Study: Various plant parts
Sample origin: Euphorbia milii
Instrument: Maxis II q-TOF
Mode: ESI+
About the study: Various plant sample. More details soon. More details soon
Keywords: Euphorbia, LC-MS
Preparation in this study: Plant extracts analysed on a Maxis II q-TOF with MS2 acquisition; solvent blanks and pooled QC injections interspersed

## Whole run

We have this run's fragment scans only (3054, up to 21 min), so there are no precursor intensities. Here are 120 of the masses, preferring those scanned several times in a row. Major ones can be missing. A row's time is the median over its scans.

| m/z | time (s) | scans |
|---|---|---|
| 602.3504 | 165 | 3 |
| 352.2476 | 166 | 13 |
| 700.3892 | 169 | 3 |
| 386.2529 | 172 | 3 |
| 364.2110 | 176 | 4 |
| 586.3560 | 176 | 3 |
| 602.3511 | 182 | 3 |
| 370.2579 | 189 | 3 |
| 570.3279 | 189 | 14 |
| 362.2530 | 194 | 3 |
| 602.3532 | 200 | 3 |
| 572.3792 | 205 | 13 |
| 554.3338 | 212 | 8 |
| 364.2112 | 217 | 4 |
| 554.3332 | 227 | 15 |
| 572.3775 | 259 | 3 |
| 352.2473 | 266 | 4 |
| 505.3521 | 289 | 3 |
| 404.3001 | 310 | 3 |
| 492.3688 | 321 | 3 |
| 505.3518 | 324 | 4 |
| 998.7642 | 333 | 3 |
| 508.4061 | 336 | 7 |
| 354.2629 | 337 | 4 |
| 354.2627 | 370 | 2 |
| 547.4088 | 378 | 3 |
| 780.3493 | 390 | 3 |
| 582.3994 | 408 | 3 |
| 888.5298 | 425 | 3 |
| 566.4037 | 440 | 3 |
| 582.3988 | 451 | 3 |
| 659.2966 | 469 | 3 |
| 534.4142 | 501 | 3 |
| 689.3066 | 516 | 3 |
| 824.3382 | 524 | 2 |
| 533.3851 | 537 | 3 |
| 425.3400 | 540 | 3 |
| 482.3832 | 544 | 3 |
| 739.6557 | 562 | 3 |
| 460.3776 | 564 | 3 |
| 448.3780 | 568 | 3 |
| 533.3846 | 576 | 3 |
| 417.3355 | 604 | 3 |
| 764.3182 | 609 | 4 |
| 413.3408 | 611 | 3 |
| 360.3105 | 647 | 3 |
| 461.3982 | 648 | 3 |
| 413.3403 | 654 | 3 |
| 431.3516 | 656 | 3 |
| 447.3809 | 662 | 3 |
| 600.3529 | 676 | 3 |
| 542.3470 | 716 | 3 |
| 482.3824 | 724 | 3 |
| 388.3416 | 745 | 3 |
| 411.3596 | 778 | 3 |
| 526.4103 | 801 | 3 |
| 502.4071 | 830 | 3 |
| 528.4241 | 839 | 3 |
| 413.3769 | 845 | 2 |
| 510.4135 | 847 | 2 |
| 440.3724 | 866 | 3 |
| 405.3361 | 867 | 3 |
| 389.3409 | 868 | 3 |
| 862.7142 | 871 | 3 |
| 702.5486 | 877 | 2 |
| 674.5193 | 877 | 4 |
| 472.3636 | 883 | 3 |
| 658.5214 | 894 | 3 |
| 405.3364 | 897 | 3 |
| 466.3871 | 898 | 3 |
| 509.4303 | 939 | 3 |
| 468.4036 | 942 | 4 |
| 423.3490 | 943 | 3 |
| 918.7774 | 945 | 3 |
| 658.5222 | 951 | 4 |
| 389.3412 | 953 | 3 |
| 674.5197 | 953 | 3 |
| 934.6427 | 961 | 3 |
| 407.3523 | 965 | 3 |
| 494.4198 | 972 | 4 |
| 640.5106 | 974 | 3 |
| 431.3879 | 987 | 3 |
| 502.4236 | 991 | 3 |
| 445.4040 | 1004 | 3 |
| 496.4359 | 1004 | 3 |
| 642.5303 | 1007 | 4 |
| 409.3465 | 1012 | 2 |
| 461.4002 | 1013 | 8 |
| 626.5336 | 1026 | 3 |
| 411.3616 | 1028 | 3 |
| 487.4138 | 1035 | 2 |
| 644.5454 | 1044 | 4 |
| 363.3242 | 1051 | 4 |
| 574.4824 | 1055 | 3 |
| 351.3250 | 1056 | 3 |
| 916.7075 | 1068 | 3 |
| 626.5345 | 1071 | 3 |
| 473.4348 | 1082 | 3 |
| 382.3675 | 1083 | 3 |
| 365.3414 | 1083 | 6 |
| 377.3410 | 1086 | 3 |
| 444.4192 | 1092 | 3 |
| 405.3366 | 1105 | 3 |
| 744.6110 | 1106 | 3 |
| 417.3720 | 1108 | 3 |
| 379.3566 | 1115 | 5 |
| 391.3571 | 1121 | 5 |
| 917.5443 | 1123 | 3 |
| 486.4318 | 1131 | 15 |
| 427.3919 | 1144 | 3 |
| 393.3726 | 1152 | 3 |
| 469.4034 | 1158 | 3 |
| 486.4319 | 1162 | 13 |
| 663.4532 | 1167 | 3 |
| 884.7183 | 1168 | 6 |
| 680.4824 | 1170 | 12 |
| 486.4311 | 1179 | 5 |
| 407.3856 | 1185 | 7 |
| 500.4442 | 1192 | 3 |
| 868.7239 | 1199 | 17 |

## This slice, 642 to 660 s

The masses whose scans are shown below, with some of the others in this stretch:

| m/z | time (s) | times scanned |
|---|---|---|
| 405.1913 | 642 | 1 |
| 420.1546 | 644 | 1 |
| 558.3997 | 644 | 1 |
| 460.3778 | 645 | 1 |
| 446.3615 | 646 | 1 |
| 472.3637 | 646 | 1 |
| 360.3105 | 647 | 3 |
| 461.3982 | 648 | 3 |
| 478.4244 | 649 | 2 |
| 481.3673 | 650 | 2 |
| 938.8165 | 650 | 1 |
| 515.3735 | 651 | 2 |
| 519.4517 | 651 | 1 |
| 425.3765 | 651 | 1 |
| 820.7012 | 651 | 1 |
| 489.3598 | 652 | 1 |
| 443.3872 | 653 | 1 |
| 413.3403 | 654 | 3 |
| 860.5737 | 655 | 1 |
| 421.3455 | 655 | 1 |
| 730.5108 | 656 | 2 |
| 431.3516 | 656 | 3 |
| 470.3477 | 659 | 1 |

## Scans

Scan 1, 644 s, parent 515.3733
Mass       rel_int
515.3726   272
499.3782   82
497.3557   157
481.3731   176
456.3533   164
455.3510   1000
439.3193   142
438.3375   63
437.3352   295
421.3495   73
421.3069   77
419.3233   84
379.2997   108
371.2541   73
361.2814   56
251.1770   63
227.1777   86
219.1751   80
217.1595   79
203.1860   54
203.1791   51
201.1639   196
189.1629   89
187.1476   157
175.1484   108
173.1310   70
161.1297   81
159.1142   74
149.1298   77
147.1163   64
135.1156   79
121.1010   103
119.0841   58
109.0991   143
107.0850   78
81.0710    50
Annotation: The ion is C32H51O5+. Confidence 1.00.
Annotated peaks:
81.0710 C6H9+
107.0850 C8H11+
109.0991 C8H13+
119.0841 C9H11+
135.1156 C10H15+
147.1163 C11H15+
173.1310 C13H17+
175.1484 C13H19+
187.1476 C14H19+
189.1629 C14H21+
201.1639 C15H21+
203.1791 C15H23+
217.1595 C15H21O+
219.1751 C15H23O+
227.1777 C17H23+
251.1770 C19H23+
371.2541 C24H35O3+
379.2997 C27H39O+
421.3069 C29H41O2+
421.3495 C30H45O+ (loss of C2H6O4)
439.3193 C29H43O3+ (loss of C3H8O2)
455.3510 C30H47O3+ (loss of C2H4O2)
497.3557 C32H49O4+ (loss of H2O)
515.3726 C32H51O5+ precursor

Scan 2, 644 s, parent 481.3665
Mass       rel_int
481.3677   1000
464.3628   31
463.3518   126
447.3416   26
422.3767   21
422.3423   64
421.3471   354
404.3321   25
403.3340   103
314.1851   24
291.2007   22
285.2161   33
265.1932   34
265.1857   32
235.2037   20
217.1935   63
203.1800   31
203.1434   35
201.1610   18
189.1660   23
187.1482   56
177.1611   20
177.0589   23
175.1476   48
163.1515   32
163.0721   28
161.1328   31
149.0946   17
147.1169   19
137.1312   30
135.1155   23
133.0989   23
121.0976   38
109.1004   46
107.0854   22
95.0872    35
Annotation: The ion is C32H49O3+. Confidence 0.95.
Annotated peaks:
95.0872 C7H11+
107.0854 C8H11+
109.1004 C8H13+
135.1155 C10H15+
137.1312 C10H17+
147.1169 C11H15+
149.0946 C10H13O+
175.1476 C13H19+
187.1482 C14H19+
201.1610 C15H21+
203.1434 C14H19O+
203.1800 C15H23+
217.1935 C16H25+
235.2037 C16H27O+
265.1932 C20H25+
403.3340 C30H43+ (loss of C2H6O3)
421.3471 C30H45O+ (loss of C2H4O2)
463.3518 C32H47O2+ (loss of H2O)
481.3677 C32H49O3+ precursor

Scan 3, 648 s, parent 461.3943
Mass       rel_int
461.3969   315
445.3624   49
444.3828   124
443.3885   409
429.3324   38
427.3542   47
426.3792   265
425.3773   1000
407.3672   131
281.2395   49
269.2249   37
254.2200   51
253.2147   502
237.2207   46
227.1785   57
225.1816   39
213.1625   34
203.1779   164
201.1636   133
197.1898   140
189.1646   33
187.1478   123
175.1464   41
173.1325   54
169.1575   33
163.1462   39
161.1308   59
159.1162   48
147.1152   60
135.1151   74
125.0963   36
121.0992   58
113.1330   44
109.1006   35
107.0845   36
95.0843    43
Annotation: Likely formula C30H52O3 ([M+H]+, ion C30H53O3+). Confidence 0.85.
Annotated peaks:
95.0843 C7H11+
113.1330 C8H17+
135.1151 C10H15+
147.1152 C11H15+
159.1162 C12H15+
173.1325 C13H17+
175.1464 C13H19+
187.1478 C14H19+
197.1898 C13H25O+
201.1636 C15H21+
203.1779 C15H23+
227.1785 C17H23+
237.2207 C16H29O+
253.2147 C16H29O2+
407.3672 C30H47+ (loss of 3 H2O)
425.3773 C30H49O+ (loss of 2 H2O)
427.3542 C29H47O2+
443.3885 C30H51O2+ (loss of H2O)
445.3624 C29H49O3+ (loss of CH4)
461.3969 C30H53O3+ precursor

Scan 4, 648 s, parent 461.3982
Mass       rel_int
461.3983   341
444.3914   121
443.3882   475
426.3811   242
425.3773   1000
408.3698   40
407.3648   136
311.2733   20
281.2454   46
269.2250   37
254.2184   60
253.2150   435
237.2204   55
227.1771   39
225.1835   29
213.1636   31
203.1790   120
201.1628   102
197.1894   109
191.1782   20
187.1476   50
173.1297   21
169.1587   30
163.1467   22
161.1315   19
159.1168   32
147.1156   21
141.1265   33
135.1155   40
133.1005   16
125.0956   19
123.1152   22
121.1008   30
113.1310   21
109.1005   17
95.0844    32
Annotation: The ion is C30H53O3+. Confidence 0.99.
Annotated peaks:
187.1476 C14H19+
197.1894 C13H25O+
201.1628 C15H21+
203.1790 C15H23+
237.2204 C16H29O+
253.2150 C16H29O2+
281.2454 C18H33O2+
407.3648 C30H47+ (loss of 3 H2O)
425.3773 C30H49O+ (loss of 2 H2O)
443.3882 C30H51O2+ (loss of H2O)
461.3983 C30H53O3+ precursor

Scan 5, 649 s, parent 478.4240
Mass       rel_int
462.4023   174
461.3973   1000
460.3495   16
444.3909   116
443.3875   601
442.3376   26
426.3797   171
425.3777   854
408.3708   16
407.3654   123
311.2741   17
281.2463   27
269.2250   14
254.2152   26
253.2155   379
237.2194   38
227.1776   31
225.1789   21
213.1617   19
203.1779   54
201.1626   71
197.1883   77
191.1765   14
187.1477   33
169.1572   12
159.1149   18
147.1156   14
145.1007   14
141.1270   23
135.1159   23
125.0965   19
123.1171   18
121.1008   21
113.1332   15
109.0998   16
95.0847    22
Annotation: Elutes with scan 3, and together they fit one molecule, C30H52O3, as [M+H]+ there and [M+NH4]+ here. So this ion is probably C30H56NO3+.
Annotated peaks:
197.1883 C13H25O+
201.1626 C15H21+
203.1779 C15H23+
253.2155 C16H29O2+
407.3654 C30H47+
425.3777 C30H49O+ (loss of 2 H2O + NH3)
443.3875 C30H51O2+ (loss of H2O + NH3)
461.3973 C30H53O3+ (loss of NH3)

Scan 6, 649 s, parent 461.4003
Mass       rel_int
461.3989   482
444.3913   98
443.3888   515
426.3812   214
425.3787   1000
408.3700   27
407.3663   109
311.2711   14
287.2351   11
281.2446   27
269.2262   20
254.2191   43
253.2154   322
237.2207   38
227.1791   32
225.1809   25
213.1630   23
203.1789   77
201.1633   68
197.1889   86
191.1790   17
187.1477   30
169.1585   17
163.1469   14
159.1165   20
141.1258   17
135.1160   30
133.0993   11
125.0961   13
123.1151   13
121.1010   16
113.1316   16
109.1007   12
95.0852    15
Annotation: The ion is C30H53O3+. Confidence 0.99.
Annotated peaks:
197.1889 C13H25O+
201.1633 C15H21+
203.1789 C15H23+
253.2154 C16H29O2+
407.3663 C30H47+ (loss of 3 H2O)
425.3787 C30H49O+ (loss of 2 H2O)
443.3888 C30H51O2+ (loss of H2O)
461.3989 C30H53O3+ precursor

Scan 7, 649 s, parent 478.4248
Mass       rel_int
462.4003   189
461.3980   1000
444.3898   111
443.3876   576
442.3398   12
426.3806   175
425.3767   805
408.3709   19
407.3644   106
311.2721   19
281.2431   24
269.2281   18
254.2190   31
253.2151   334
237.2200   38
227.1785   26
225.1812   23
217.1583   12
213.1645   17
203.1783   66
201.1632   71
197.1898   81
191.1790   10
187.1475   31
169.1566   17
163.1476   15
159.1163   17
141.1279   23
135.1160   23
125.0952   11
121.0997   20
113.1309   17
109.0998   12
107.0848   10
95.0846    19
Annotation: Appears at about the same time as scan 3, and together they fit one molecule, C30H52O3, as [M+H]+ there and [M+NH4]+ here. That would make the ion C30H56NO3+.
Annotated peaks:
197.1898 C13H25O+
201.1632 C15H21+
203.1783 C15H23+
253.2151 C16H29O2+
407.3644 C30H47+
425.3767 C30H49O+ (loss of 2 H2O + NH3)
443.3876 C30H51O2+ (loss of H2O + NH3)
461.3980 C30H53O3+ (loss of NH3)

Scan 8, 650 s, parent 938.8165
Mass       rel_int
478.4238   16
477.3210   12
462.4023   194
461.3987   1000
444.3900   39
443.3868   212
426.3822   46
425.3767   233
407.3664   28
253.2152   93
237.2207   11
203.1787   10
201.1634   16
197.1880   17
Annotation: Elutes with scan 3, and the two masses fit one molecule, C30H52O3, as [M+H]+ there and [2M+NH4]+ here. So this ion is probably C60H108NO6+.
Annotated peaks:
253.2152 C16H29O2+
425.3767 C30H49O+
443.3868 C30H51O2+
461.3987 C30H53O3+

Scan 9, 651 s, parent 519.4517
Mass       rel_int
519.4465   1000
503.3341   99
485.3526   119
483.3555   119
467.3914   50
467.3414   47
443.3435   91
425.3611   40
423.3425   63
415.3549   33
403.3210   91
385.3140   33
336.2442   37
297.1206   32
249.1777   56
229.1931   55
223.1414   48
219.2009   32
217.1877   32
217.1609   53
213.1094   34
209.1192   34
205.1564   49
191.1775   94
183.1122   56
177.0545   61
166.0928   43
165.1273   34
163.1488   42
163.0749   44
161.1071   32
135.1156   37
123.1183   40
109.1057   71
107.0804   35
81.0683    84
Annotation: Best ion formula, uncertain: C32H59N2O3+. This ion alone may not settle the call.

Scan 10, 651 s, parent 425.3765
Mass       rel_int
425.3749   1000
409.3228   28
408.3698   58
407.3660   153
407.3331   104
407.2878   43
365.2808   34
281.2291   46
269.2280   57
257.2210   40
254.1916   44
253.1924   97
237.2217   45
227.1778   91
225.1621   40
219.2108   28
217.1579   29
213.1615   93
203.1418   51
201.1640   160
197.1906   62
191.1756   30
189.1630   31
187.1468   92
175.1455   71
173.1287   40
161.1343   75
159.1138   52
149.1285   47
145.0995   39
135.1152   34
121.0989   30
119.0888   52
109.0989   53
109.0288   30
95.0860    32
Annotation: The ion is C30H49O+. Confidence 0.98. Likely class: Steroids and steroid derivatives.
Annotated peaks:
95.0860 C7H11+
135.1152 C10H15+
145.0995 C11H13+
187.1468 C14H19+
189.1630 C14H21+
197.1906 C13H25O+
201.1640 C15H21+
203.1418 C14H19O+
213.1615 C16H21+
217.1579 C15H21O+
219.2108 C16H27+
225.1621 C17H21+
227.1778 C17H23+
237.2217 C16H29O+
253.1924 C19H25+
269.2280 C20H29+
281.2291 C21H29+
407.3660 C30H47+ (loss of H2O)
425.3749 C30H49O+ precursor

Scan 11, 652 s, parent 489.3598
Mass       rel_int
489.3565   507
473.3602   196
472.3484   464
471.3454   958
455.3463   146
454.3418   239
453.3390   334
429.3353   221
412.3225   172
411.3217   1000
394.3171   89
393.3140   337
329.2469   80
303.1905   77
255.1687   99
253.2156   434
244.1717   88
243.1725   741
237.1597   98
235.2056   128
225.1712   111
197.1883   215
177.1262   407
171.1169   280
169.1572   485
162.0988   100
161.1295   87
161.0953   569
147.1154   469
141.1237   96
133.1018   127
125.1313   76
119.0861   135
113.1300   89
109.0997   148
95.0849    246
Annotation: Best ion formula, uncertain: C30H49O5+. Confidence 0.81.
Annotated peaks:
95.0849 C7H11+
109.0997 C8H13+
119.0861 C9H11+
125.1313 C9H17+
147.1154 C11H15+
161.0953 C11H13O+
169.1572 C11H21O+
171.1169 C13H15+
177.1262 C12H17O+
197.1883 C13H25O+
235.2056 C16H27O+
243.1725 C17H23O+
253.2156 C16H29O2+
329.2469 C22H33O2+
393.3140 C28H41O+
411.3217 C28H43O2+ (loss of C2H6O3)
429.3353 C28H45O3+ (loss of C2H4O2)
453.3390 C30H45O3+ (loss of 2 H2O)
471.3454 C30H47O4+ (loss of H2O)
489.3565 C30H49O5+ precursor

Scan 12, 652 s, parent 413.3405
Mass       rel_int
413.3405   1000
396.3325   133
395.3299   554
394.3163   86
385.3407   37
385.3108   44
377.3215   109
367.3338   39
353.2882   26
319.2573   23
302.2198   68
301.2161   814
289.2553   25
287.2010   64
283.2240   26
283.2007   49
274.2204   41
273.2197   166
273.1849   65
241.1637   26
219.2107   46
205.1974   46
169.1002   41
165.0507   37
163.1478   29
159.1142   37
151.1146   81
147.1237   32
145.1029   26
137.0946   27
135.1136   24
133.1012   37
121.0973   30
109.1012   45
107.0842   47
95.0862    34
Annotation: The ion is C28H45O2+. Confidence 0.93.
Annotated peaks:
95.0862 C7H11+
107.0842 C8H11+
109.1012 C8H13+
169.1002 C13H13+
219.2107 C16H27+
273.1849 C18H25O2+
273.2197 C19H29O+
287.2010 C19H27O2+
301.2161 C20H29O2+
367.3338 C27H43+ (loss of CH2O2)
377.3215 C28H41+ (loss of 2 H2O)
385.3108 C26H41O2+ (loss of C2H4)
395.3299 C28H43O+ (loss of H2O)
413.3405 C28H45O2+ precursor
Candidates for C28H44O2 [M+H]+, with the chance of each:
1alpha-hydroxyvitamin D2, C=C1C(=CC=C2CCCC3(C)C2CCC3C(C)C=CC(C)C(C)C)CC(O)CC1O (0.12)
something else (0.88)

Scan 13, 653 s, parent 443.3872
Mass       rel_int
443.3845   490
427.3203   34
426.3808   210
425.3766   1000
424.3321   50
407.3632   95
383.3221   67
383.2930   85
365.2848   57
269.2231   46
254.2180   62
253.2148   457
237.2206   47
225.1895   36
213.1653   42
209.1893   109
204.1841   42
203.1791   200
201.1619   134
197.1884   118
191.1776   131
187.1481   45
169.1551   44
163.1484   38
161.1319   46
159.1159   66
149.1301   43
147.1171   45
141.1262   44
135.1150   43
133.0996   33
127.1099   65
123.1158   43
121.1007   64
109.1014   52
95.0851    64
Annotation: Comes out with scan 3, and together they fit one molecule, C30H52O3, as [M+H]+ there and [M+H-H2O]+ here. That would make the ion C30H51O2+.
Annotated peaks:
95.0851 C7H11+
109.1014 C8H13+
123.1158 C9H15+
127.1099 C8H15O+
135.1150 C10H15+
141.1262 C9H17O+
147.1171 C11H15+
159.1159 C12H15+
187.1481 C14H19+
191.1776 C14H23+
197.1884 C13H25O+
201.1619 C15H21+
203.1791 C15H23+
209.1893 C14H25O+
213.1653 C16H21+
237.2206 C16H29O+
253.2148 C16H29O2+
269.2231 C20H29+
407.3632 C30H47+ (loss of 2 H2O)
425.3766 C30H49O+ (loss of H2O)
443.3845 C30H51O2+ precursor

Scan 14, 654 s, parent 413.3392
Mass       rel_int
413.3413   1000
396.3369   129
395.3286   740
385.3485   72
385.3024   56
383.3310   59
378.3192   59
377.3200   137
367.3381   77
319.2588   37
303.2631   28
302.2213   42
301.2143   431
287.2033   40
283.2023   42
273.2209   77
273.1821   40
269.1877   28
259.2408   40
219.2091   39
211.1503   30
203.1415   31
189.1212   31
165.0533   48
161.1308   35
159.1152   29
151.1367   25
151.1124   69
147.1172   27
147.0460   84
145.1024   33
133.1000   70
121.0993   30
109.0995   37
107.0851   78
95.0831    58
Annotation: The ion is C28H45O2+. Confidence 0.93.
Annotated peaks:
107.0851 C8H11+
109.0995 C8H13+
145.1024 C11H13+
151.1124 C10H15O+
203.1415 C14H19O+
219.2091 C16H27+
259.2408 C19H31+
273.1821 C18H25O2+
273.2209 C19H29O+
283.2023 C20H27O+
287.2033 C19H27O2+
301.2143 C20H29O2+
319.2588 C21H35O2+ (loss of C7H10)
367.3381 C27H43+ (loss of CH2O2)
377.3200 C28H41+ (loss of 2 H2O)
383.3310 C27H43O+ (loss of CH2O)
385.3485 C27H45O+ (loss of CO)
395.3286 C28H43O+ (loss of H2O)
413.3413 C28H45O2+ precursor
Candidates for C28H44O2 [M+H]+, with the chance of each:
1alpha-hydroxyvitamin D2, C=C1C(=CC=C2CCCC3(C)C2CCC3C(C)C=CC(C)C(C)C)CC(O)CC1O (0.12)
something else (0.88)

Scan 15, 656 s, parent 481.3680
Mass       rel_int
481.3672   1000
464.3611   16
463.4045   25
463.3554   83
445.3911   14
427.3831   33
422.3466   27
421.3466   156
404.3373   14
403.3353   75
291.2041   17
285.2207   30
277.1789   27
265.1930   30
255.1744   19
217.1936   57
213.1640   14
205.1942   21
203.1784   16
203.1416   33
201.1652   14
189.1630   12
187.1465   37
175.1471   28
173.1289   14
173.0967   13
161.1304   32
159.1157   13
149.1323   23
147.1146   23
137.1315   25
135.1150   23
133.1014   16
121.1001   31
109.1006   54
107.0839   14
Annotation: The ion is C32H49O3+. Confidence 0.95.
Annotated peaks:
107.0839 C8H11+
109.1006 C8H13+
135.1150 C10H15+
137.1315 C10H17+
159.1157 C12H15+
173.0967 C12H13O+
175.1471 C13H19+
187.1465 C14H19+
189.1630 C14H21+
201.1652 C15H21+
203.1416 C14H19O+
203.1784 C15H23+
205.1942 C15H25+
213.1640 C16H21+
217.1936 C16H25+
255.1744 C18H23O+
265.1930 C20H25+
277.1789 C17H25O3+
285.2207 C20H29O+
403.3353 C30H43+ (loss of C2H6O3)
421.3466 C30H45O+ (loss of C2H4O2)
463.3554 C32H47O2+ (loss of H2O)
481.3672 C32H49O3+ precursor

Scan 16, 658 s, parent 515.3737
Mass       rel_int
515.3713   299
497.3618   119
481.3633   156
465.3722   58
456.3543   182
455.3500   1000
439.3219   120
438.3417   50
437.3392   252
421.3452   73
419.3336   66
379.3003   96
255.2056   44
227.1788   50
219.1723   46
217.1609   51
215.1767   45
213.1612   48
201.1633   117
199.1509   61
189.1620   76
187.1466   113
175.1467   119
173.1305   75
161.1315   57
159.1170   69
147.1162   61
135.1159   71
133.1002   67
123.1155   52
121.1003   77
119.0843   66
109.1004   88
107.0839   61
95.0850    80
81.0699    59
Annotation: The ion is C32H51O5+. Confidence 1.00.
Annotated peaks:
81.0699 C6H9+
95.0850 C7H11+
107.0839 C8H11+
109.1004 C8H13+
119.0843 C9H11+
123.1155 C9H15+
135.1159 C10H15+
147.1162 C11H15+
159.1170 C12H15+
173.1305 C13H17+
175.1467 C13H19+
187.1466 C14H19+
189.1620 C14H21+
201.1633 C15H21+
213.1612 C16H21+
215.1767 C16H23+
219.1723 C15H23O+
227.1788 C17H23+
379.3003 C27H39O+
419.3336 C30H43O+
421.3452 C30H45O+ (loss of C2H6O4)
437.3392 C30H45O2+ (loss of C2H6O3)
439.3219 C29H43O3+ (loss of C3H8O2)
455.3500 C30H47O3+ (loss of C2H4O2)
497.3618 C32H49O4+ (loss of H2O)
515.3713 C32H51O5+ precursor

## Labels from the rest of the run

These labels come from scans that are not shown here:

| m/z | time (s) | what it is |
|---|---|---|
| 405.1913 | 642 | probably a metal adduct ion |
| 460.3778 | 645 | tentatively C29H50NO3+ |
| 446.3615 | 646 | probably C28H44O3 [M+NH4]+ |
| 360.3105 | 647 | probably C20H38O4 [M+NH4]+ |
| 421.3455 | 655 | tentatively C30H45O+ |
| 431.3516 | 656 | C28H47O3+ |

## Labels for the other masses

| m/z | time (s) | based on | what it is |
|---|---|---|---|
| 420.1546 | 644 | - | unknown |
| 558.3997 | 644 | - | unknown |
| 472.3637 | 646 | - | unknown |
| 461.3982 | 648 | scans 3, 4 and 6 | probably C30H52O3 [M+H]+ |
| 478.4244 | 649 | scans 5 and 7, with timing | probably [M+NH4]+ of the molecule that gives 461.3982 (C30H52O3) |
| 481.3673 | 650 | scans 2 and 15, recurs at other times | C32H49O3+ (perhaps background, or a peak's tail) |
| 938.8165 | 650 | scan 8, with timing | probably [2M+NH4]+ of the molecule that gives 461.3982 (C30H52O3) |
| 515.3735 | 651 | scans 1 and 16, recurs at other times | C32H51O5+ (perhaps background, or a peak's tail) |
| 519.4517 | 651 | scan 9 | tentatively C32H59N2O3+ |
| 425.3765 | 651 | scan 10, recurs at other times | C30H49O+ (perhaps background, or a peak's tail) |
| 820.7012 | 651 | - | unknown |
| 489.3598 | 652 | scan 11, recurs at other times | tentatively C30H49O5+ (perhaps background, or a peak's tail) |
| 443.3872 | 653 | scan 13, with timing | probably [M+H-H2O]+ of the molecule that gives 461.3982 (C30H52O3) |
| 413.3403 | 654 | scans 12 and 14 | C28H45O2+ |
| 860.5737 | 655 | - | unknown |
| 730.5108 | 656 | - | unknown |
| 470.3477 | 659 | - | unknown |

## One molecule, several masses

- At 648 s, 4 masses probably come from one molecule, C30H52O3: 461.3982 [M+H]+, 478.4244 [M+NH4]+, 443.3872 [M+H-H2O]+ and 938.8165 [2M+NH4]+.